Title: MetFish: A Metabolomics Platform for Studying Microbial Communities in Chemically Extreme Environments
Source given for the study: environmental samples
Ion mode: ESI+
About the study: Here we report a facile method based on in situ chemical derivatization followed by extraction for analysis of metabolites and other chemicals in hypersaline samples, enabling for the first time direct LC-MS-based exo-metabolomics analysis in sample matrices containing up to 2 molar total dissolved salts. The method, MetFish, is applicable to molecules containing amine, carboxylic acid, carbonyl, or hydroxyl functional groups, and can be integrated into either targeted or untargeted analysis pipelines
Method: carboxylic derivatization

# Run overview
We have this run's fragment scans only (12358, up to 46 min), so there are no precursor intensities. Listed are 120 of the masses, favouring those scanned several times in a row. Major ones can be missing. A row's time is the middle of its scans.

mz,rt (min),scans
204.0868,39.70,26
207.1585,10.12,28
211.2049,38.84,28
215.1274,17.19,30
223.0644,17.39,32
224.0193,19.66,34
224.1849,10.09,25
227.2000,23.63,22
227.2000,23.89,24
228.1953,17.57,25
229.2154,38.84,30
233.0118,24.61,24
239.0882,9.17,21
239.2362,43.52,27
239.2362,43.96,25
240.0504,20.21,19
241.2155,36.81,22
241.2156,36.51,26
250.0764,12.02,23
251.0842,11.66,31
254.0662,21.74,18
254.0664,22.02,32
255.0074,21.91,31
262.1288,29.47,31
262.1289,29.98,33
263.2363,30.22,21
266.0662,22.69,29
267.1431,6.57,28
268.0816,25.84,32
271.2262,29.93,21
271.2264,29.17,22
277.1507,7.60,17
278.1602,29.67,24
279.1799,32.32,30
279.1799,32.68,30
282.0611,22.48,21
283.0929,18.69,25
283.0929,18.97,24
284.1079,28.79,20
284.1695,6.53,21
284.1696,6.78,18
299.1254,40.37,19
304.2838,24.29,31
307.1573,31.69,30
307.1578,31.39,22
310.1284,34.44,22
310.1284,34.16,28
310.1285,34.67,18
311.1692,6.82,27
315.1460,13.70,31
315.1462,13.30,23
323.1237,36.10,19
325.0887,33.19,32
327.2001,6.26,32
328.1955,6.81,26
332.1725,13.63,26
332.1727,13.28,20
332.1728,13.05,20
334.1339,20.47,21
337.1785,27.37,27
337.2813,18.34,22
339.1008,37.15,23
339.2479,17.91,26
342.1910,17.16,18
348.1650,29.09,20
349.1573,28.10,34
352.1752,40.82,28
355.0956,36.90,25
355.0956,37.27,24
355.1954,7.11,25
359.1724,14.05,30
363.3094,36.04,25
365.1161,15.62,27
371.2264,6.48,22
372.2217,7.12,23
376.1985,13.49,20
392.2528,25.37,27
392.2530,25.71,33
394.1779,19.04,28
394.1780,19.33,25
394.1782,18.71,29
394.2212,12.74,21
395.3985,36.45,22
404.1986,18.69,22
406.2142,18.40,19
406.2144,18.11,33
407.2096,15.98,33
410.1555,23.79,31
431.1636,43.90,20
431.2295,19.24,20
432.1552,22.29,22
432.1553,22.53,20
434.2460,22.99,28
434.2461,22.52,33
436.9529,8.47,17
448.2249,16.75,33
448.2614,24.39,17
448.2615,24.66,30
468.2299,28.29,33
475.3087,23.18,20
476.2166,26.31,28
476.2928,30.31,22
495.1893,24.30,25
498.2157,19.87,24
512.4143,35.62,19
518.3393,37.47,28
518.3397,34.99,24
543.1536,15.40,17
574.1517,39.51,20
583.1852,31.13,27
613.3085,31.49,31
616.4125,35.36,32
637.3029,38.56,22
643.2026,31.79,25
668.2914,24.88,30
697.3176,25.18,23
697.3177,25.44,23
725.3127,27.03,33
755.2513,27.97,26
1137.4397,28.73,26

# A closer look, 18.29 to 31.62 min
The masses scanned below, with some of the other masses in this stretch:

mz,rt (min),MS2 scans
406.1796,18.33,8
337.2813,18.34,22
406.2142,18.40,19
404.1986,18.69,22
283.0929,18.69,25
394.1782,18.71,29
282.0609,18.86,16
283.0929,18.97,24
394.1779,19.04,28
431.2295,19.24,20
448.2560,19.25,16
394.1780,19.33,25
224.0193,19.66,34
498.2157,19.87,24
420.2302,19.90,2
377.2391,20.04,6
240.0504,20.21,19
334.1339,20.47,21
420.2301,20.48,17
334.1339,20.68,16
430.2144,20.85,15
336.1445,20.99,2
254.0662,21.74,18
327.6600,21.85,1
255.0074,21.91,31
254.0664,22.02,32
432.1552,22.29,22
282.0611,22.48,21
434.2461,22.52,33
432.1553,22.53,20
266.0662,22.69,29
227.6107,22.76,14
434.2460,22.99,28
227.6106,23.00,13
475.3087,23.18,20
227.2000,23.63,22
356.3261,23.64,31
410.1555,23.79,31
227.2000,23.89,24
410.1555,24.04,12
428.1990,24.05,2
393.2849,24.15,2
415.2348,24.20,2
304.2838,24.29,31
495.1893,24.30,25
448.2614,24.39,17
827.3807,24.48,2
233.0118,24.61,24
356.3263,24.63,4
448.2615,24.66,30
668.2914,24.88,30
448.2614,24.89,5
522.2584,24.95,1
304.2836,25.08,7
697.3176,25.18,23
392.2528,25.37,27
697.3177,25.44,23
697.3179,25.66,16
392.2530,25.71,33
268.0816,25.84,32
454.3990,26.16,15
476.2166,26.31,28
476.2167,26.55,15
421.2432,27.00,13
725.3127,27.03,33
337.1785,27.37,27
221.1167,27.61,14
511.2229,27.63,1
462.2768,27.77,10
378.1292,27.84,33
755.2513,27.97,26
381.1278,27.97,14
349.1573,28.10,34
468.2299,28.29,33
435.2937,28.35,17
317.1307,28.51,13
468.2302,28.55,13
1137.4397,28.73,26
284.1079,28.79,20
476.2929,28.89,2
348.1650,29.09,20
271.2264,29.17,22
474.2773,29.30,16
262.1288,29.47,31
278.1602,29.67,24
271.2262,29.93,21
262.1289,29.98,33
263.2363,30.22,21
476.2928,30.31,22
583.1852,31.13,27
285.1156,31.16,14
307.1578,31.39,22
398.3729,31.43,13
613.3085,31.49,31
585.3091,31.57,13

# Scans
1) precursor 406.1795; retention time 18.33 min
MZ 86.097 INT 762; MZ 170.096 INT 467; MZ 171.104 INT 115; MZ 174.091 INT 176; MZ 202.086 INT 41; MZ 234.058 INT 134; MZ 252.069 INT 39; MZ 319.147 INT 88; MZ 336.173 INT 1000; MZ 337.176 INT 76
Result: C20H28N3O4S+; most likely C20H27N3O4S as [M+H]+. No structure assigned.
Ranked candidates for C20H27N3O4S [M+H]+: CC(=O)C(=O)NCCCCCNS(=O)(=O)c1cccc2c(N(C)C)cccc12 (in silico) 0.13; other 0.87
Assigned peaks: 234.058 C12H12NO2S+ (C8H16N2O2 lost); 202.086 C12H12NO2+; 174.091 C11H12NO+; 171.104 C12H13N+•; 170.096 C12H12N+; 86.097 C5H12N+

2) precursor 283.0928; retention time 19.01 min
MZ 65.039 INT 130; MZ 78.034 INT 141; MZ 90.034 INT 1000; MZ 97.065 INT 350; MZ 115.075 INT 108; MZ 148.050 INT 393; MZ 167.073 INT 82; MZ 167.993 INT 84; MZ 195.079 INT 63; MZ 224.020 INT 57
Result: Tentatively 1-(benzotriazol-1-yloxymethoxy)benzotriazole, c1ccc2c(c1)nnn2OCOn1nnc2ccccc21 or a related isomer (C13H10N6O2, [M+H]+).
Ranked candidates for C13H10N6O2 [M+H]+: 1-(benzotriazol-1-yloxymethoxy)benzotriazole, c1ccc2c(c1)nnn2OCOn1nnc2ccccc21 0.43; N,N'-bis(2,1,3-benzoxadiazol-4-yl)methanediamine, c1cc(NCNc2cccc3nonc23)c2nonc2c1 0.06; other 0.51
Assigned peaks: 148.050 C7H6N3O+ (C6H5N3O lost); 90.034 C6H4N+ (C7H7N5O2 lost); 78.034 C5H4N+; 65.039 C5H5+

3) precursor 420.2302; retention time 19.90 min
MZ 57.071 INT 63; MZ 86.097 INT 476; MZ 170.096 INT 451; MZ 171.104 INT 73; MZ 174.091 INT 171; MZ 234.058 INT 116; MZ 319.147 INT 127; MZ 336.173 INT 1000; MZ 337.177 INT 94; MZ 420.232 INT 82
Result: C22H34N3O3S+; most likely C22H33N3O3S as [M+H]+. No structure assigned.

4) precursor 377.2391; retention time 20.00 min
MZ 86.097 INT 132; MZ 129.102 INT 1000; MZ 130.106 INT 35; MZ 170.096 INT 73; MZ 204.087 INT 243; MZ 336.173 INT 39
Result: Small ions: 129.102 C6H13N2O+, 86.097 C5H12N+. No confident formula. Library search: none.

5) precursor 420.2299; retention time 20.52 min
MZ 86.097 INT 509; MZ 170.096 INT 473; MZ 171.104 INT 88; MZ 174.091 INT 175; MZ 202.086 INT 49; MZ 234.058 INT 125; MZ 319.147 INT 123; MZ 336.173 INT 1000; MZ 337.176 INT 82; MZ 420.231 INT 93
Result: C22H34N3O3S+; most likely C22H33N3O3S as [M+H]+. No structure assigned. Class: Naphthalenes.
Ranked candidates for C22H33N3O3S [M+H]+: CC(C)CC(=O)NCCCCCNS(=O)(=O)c1cccc2c(N(C)C)cccc12 (in silico) 0.20; other 0.80
Assigned peaks: 420.231 C22H34N3O3S+ (precursor); 234.058 C12H12NO2S+ (C10H22N2O lost); 202.086 C12H12NO2+; 174.091 C11H12NO+; 170.096 C12H12N+; 86.097 C5H12N+

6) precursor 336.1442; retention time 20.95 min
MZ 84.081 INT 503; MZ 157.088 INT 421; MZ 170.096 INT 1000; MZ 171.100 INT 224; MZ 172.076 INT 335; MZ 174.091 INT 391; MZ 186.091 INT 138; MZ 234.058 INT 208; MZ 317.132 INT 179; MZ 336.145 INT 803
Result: Tentatively 1-[5-(dimethylamino)naphthalen-1-yl]sulfonylpiperidin-3-ol, CN(C)c1cccc2c(S(=O)(=O)N3CCCC(O)C3)cccc12 or a related isomer (C17H22N2O3S, [M+H]+). Class: Naphthalenes. The selected precursor is its M+1 isotope peak.

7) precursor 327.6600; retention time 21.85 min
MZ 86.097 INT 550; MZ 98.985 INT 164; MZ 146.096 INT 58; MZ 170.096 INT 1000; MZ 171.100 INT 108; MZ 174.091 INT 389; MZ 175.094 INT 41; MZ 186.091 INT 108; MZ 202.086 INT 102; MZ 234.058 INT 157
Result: Small ions: 86.097 C5H12N+. No confident formula. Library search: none.

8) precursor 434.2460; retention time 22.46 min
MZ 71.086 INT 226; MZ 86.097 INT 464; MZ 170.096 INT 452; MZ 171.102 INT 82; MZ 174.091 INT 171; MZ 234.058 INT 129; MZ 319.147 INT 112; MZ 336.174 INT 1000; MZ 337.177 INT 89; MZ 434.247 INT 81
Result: C23H36N3O3S+; most likely C23H35N3O3S as [M+H]+. No structure assigned. Class: Naphthalenes.
Ranked candidates for C23H35N3O3S [M+H]+: CC(C)C(C)C(=O)NCCCCCNS(=O)(=O)c1cccc2c(N(C)C)cccc12 (in silico) 0.10; CCCCCC(=O)NCCCCCNS(=O)(=O)c1cccc2c(N(C)C)cccc12 (in silico) 0.03; other 0.87
Assigned peaks: 434.247 C23H36N3O3S+ (precursor); 234.058 C12H12NO2S+; 174.091 C11H12NO+; 170.096 C12H12N+; 86.097 C5H12N+; 71.086 C5H11+

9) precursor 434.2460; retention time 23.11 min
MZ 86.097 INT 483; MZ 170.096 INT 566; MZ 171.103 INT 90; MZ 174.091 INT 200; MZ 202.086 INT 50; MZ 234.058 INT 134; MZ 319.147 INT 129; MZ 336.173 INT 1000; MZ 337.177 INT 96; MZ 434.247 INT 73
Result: C23H36N3O3S+; most likely C23H35N3O3S as [M+H]+. No structure assigned.

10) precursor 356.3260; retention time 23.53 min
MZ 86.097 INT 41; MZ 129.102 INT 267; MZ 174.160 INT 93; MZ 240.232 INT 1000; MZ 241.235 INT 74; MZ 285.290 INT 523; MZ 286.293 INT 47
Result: Best ion formula, uncertain: C20H42N3O2+.
Assigned peaks: 240.232 C15H30NO+ (C5H12N2O lost); 174.160 C8H20N3O+ (C12H22O lost); 129.102 C6H13N2O+; 86.097 C5H12N+

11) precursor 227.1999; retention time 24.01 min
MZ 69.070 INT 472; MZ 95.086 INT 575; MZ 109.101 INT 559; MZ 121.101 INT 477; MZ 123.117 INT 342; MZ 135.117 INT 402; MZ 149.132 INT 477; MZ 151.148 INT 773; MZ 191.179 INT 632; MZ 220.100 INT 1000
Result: Mass differences fit 2 H2O to 191.179. Small ions: 123.117 C9H15+, 109.101 C8H13+, 95.086 C7H11+, 69.070 C5H9+. No confident formula. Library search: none.

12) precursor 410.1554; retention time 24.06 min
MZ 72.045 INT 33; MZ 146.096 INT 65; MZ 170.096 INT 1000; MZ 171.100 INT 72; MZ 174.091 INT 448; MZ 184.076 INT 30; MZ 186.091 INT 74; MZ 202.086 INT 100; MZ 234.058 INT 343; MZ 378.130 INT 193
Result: C19H28N3O3S2+; most likely C19H27N3O3S2 as [M+H]+. No structure assigned.
Ranked candidates for C19H27N3O3S2 [M+H]+: CN(C)c1cccc2c(S(=O)(=O)NCCCCNC(=O)CCS)cccc12 0.18; CN(C)c1cccc2c(S(=O)(=O)NCCCCCNC(=O)CS)cccc12 (in silico) 0.08; other 0.74
Assigned peaks: 202.086 C12H12NO2+; 186.091 C12H12NO+; 174.091 C11H12NO+; 170.096 C12H12N+; 146.096 C10H12N+

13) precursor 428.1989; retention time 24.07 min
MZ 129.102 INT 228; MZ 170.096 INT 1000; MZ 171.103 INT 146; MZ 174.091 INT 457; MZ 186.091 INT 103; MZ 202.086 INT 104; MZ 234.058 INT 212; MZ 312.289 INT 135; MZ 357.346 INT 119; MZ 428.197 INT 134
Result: Small ions: 129.102 C6H13N2O+. No confident formula. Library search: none.

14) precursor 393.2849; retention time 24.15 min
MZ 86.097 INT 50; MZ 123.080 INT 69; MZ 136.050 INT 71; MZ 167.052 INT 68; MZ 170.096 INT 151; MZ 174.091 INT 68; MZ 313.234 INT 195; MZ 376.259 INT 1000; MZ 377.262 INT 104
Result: Best ion formula, uncertain: C21H37N4O3+. This ion alone may not settle the call.

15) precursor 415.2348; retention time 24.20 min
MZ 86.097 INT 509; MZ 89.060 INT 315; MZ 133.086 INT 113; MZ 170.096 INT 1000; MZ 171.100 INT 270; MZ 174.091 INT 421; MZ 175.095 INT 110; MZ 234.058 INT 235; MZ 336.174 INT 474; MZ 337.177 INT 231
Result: Small ions: 133.086 C6H13O3+, 89.060 C4H9O2+, 86.097 C5H12N+. No confident formula. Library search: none.

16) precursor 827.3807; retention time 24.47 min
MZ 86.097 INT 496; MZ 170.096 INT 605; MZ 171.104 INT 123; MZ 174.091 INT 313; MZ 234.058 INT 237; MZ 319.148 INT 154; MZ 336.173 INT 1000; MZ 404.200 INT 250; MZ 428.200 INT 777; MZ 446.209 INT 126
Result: Small ions: 86.097 C5H12N+. No confident formula. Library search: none.

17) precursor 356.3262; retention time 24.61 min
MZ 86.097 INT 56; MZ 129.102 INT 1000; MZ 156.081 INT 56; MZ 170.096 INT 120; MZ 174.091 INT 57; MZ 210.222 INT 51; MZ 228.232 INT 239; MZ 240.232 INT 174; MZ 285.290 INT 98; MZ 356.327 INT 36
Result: Best ion formula, uncertain: C20H42N3O2+.
Assigned peaks: 356.327 C20H42N3O2+ (precursor); 240.232 C15H30NO+ (C5H12N2O lost); 228.232 C14H30NO+ (C6H12N2O lost); 210.222 C14H28N+ (C6H14N2O2 lost); 129.102 C6H13N2O+; 86.097 C5H12N+

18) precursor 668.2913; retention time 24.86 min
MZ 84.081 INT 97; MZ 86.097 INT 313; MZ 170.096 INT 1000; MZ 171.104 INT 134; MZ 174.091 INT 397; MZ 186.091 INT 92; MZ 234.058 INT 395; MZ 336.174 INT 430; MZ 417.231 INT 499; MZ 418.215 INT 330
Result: C34H46N5O5S2+; most likely C34H45N5O5S2 as [M+H]+. No structure assigned.
Ranked candidates for C34H45N5O5S2 [M+H]+: CN(C)c1cccc2c(S(=O)(=O)NCCCCCNC(=O)CCCCNS(=O)(=O)c3cccc4c(N(C)C)cccc34)cccc12 (in silico) 0.21; other 0.79
Assigned peaks: 336.174 C22H24O3+•; 234.058 C12H12NO2S+; 186.091 C12H12NO+; 174.091 C11H12NO+; 170.096 C12H12N+; 86.097 C5H12N+; 84.081 C5H10N+

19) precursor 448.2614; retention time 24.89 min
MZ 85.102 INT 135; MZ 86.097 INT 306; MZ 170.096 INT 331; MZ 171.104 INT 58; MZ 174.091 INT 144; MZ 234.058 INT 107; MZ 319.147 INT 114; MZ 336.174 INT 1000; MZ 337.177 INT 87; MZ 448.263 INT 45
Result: C24H38N3O3S+; most likely C24H37N3O3S as [M+H]+. No structure assigned.

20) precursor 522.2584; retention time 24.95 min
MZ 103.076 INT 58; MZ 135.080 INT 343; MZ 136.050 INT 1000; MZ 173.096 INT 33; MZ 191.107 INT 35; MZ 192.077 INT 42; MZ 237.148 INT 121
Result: Small ions: 136.050 C6H6N3O+, 135.080 C9H11O+, 103.076 C5H11O2+. Tentative formulas, best first: C29H36N3O6+ 0.38. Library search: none.

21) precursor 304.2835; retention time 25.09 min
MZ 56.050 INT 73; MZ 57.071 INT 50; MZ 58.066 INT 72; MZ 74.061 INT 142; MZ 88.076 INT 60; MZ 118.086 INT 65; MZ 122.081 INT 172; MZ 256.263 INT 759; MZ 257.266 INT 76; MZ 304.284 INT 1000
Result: The ion is C17H38NO3+.

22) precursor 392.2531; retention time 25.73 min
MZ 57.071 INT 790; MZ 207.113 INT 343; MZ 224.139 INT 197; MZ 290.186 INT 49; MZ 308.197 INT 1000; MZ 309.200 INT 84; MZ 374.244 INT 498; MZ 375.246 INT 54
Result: C21H34N3O4+; most likely C21H33N3O4 as [M+H]+. No structure assigned.
Ranked candidates for C21H33N3O4 [M+H]+: CC(C)(C)C(=O)Nc1cc(NC(=O)C(C)(C)C)c(O)c(NC(=O)C(C)(C)C)c1 (in silico) 0.19; other 0.81
Assigned peaks: 374.244 C21H32N3O3+ (H2O lost); 308.197 C16H26N3O3+ (C5H8O lost); 290.186 C16H24N3O2+ (C5H10O2 lost); 224.139 C11H18N3O2+ (C10H16O2 lost); 207.113 C11H15N2O2+ (C10H19NO2 lost); 57.071 C4H9+

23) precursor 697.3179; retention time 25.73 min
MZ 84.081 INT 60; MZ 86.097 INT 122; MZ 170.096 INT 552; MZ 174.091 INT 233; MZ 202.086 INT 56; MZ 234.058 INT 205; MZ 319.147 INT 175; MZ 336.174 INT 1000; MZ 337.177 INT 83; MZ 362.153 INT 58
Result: Small ions: 174.091 C11H12NO+, 170.096 C12H12N+, 86.097 C5H12N+, 84.081 C5H10N+. No confident formula. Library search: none.

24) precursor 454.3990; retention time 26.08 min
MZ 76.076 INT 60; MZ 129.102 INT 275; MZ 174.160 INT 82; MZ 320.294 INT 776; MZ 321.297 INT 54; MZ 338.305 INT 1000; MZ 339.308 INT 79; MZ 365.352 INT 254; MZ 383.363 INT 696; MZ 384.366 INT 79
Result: Small ions: 174.160 C8H20N3O+, 129.102 C6H13N2O+, 76.076 C3H10NO+. No confident formula. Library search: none.

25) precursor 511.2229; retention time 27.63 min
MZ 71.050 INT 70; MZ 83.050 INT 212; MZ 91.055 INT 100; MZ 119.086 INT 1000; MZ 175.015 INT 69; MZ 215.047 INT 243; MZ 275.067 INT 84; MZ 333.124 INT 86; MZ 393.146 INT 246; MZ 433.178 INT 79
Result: Best ion formula, uncertain: C29H36O6P+.
Ranked candidates for C29H35O6P [M+H]+: CC(C)(c1ccccc1)c1ccc(OP2(=O)OCC(CO)(CO)CO2)c(C(C)(C)c2ccccc2)c1 (in silico) 0.10; other 0.90
Assigned peaks: 433.178 C23H30O6P+ (C6H6 lost); 215.047 C9H12O4P+; 119.086 C9H11+; 91.055 C7H7+; 83.050 C5H7O+; 71.050 C4H7O+

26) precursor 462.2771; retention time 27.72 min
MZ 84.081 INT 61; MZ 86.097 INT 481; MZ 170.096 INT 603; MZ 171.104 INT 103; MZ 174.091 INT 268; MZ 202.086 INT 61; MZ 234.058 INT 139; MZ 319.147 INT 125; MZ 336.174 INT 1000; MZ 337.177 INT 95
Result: C25H40N3O3S+; most likely C25H39N3O3S as [M+H]+. No structure assigned. Class: Naphthalenes.
Ranked candidates for C25H39N3O3S [M+H]+: CCCCCCCC(=O)NCCCCCNS(=O)(=O)c1cccc2c(N(C)C)cccc12 (in silico) 0.15; other 0.85
Assigned peaks: 234.058 C12H12NO2S+; 202.086 C12H12NO2+; 174.091 C11H12NO+; 171.104 C12H13N+•; 170.096 C12H12N+; 86.097 C5H12N+; 84.081 C5H10N+

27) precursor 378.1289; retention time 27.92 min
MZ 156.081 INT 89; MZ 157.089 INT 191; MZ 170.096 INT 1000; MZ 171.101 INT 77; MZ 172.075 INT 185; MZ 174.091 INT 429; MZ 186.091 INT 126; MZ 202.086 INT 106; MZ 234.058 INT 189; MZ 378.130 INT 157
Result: Reads as calcium adduct ion (CaC14H25N3O5Na+).

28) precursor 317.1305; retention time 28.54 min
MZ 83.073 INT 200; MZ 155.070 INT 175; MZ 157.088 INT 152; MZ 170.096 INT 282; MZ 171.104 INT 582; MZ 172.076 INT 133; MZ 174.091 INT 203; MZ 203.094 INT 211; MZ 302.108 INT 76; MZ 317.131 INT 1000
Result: C17H21N2O2S+; most likely C17H20N2O2S as [M+H]+. No structure assigned. Class: Naphthalenes.
Assigned peaks: 317.131 C17H21N2O2S+ (precursor); 203.094 C12H13NO2+•; 174.091 C11H12NO+ (C6H9NOS lost); 172.076 C11H10NO+ (C6H11NOS lost); 171.104 C12H13N+•; 170.096 C12H12N+ (C5H9NO2S lost); 157.088 C11H11N+•

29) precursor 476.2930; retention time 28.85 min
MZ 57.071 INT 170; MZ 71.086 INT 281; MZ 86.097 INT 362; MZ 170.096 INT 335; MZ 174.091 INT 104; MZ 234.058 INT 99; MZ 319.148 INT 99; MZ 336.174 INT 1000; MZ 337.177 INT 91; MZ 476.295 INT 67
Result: C26H42N3O3S+; most likely C26H41N3O3S as [M+H]+. No structure assigned. Class: Naphthalenes.
Assigned peaks: 476.295 C26H42N3O3S+ (precursor); 319.148 C17H23N2O2S+ (C9H19NO lost); 234.058 C12H12NO2S+; 174.091 C11H12NO+; 170.096 C12H12N+; 86.097 C5H12N+; 71.086 C5H11+; 57.071 C4H9+

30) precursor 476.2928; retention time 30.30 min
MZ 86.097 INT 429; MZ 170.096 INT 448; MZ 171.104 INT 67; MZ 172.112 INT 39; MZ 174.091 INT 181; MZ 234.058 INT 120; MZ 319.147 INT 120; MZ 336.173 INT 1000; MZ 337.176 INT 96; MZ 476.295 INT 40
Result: C26H42N3O3S+; most likely C26H41N3O3S as [M+H]+. No structure assigned. Class: Naphthalenes.
Assigned peaks: 476.295 C26H42N3O3S+ (precursor); 234.058 C12H12NO2S+; 174.091 C11H12NO+; 170.096 C12H12N+; 86.097 C5H12N+

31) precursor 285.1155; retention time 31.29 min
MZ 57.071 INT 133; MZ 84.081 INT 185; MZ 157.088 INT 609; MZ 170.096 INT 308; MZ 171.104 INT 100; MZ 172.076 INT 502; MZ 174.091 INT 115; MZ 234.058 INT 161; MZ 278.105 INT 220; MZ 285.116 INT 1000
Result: Small ions: 84.081 C5H10N+. No confident formula. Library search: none.

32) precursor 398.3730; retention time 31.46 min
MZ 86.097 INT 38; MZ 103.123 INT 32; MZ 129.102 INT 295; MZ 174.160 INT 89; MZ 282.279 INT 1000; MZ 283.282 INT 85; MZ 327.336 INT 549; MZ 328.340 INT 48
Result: Best ion formula, uncertain: C23H48N3O2+.

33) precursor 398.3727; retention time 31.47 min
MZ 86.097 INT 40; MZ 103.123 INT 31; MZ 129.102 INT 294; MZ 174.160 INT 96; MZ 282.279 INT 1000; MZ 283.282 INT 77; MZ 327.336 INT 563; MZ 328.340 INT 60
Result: Best ion formula, uncertain: C23H48N3O2+.

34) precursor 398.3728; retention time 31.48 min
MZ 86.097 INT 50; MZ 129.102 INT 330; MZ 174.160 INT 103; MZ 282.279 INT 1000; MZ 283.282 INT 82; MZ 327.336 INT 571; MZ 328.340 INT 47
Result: Best ion formula, uncertain: C23H48N3O2+.

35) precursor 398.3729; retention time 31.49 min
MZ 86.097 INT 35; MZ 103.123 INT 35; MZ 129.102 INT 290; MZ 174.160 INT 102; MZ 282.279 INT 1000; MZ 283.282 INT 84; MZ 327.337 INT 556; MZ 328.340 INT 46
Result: Best ion formula, uncertain: C23H48N3O2+.

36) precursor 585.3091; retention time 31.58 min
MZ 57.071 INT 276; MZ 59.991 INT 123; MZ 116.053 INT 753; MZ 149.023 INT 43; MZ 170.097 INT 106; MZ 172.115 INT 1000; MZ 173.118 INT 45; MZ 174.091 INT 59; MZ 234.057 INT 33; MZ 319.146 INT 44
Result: Small ions: 174.091 C11H12NO+, 170.097 C12H12N+. No confident formula. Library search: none.

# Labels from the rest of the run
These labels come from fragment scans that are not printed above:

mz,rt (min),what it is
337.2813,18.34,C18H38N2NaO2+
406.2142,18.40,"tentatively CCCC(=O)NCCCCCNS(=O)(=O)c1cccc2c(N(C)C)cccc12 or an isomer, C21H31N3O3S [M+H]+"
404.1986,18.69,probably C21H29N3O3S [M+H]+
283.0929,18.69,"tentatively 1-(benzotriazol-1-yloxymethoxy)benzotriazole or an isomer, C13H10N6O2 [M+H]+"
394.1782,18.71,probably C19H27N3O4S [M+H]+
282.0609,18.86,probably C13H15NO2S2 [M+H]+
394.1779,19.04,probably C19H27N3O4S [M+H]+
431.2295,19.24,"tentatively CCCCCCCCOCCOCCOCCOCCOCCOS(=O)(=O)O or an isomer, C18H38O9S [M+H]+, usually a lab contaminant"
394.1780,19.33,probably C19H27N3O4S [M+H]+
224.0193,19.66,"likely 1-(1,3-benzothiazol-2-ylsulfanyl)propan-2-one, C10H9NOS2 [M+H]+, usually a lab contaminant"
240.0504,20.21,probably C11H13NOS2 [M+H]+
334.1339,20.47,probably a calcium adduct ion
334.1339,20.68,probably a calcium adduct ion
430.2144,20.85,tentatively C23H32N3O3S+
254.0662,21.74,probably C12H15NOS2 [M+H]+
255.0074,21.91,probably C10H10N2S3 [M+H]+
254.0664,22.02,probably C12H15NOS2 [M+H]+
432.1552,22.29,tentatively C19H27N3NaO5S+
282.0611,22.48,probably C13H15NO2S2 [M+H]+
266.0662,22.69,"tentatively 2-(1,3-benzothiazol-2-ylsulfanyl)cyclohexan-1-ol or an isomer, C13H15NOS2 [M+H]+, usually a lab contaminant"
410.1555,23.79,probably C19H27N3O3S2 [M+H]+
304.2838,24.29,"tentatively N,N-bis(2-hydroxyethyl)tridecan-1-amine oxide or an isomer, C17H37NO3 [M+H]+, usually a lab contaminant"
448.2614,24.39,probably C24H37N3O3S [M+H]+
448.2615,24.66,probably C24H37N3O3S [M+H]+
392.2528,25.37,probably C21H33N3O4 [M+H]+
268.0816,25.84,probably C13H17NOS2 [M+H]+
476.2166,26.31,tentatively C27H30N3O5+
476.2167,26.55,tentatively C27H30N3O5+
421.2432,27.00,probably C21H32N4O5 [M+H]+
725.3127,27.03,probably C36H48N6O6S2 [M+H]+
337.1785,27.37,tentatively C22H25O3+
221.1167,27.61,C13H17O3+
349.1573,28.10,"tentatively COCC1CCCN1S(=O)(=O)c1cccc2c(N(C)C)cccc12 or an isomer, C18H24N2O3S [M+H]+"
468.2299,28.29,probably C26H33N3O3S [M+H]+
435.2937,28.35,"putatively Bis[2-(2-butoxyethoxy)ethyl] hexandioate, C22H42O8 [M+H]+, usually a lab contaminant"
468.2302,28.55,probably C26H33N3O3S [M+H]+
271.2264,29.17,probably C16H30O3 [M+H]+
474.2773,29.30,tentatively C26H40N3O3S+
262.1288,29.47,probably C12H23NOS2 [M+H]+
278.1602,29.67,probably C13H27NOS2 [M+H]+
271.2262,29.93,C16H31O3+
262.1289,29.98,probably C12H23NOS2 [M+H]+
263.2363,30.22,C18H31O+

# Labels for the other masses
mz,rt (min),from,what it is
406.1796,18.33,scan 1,probably C20H27N3O4S [M+H]+
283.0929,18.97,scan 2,"tentatively 1-(benzotriazol-1-yloxymethoxy)benzotriazole or an isomer, C13H10N6O2 [M+H]+"
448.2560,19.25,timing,"probably [M+NH4]+ of the molecule that gives 431.2295 (tentatively CCCCCCCCOCCOCCOCCOCCOCCOS(=O)(=O)O or an isomer), usually a lab contaminant"
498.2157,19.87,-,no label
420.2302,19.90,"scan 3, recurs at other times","probably C22H33N3O3S [M+H]+ (perhaps background, or a peak's tail)"
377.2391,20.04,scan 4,no label
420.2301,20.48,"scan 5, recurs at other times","probably C22H33N3O3S [M+H]+ (perhaps background, or a peak's tail)"
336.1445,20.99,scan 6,perhaps an isotope peak of C17H23N2O3S+
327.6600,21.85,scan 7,no label
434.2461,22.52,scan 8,probably C23H35N3O3S [M+H]+
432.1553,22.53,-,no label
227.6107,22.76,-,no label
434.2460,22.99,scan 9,probably C23H35N3O3S [M+H]+
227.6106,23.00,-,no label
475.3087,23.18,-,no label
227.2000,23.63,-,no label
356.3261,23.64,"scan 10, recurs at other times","tentatively C20H42N3O2+ (perhaps background, or a peak's tail)"
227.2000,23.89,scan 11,no label
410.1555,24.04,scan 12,probably C19H27N3O3S2 [M+H]+
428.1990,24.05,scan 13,no label
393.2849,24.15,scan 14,tentatively C21H37N4O3+
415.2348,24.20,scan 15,no label
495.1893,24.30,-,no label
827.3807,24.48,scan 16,no label
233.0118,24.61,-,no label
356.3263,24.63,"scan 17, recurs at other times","tentatively C20H42N3O2+ (perhaps background, or a peak's tail)"
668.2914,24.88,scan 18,probably C34H45N5O5S2 [M+H]+
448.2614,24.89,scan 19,probably C24H37N3O3S [M+H]+
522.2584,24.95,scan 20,no label
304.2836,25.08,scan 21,probably C17H38NO3+
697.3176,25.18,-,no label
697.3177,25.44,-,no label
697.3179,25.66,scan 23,no label
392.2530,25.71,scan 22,probably C21H33N3O4 [M+H]+
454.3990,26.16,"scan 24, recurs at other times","no label (perhaps background, or a peak's tail)"
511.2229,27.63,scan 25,tentatively C29H36O6P+
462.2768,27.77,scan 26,probably C25H39N3O3S [M+H]+
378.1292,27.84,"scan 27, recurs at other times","probably a calcium adduct ion (perhaps background, or a peak's tail)"
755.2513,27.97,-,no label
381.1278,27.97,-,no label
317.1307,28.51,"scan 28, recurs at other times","probably C17H20N2O2S [M+H]+ (perhaps background, or a peak's tail)"
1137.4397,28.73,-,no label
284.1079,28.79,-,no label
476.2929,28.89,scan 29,probably C26H41N3O3S [M+H]+
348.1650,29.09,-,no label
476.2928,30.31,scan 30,probably C26H41N3O3S [M+H]+
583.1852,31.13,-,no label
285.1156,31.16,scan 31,no label
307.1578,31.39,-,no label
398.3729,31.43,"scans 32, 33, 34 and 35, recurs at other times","tentatively C23H48N3O2+ (perhaps background, or a peak's tail)"
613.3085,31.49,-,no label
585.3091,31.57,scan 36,no label

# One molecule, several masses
- At 19.24 min, 2 masses probably come from one molecule, tentatively CCCCCCCCOCCOCCOCCOCCOCCOS(=O)(=O)O or an isomer (C18H38O9S), usually a lab contaminant: 431.2295 [M+H]+ and 448.2560 [M+NH4]+.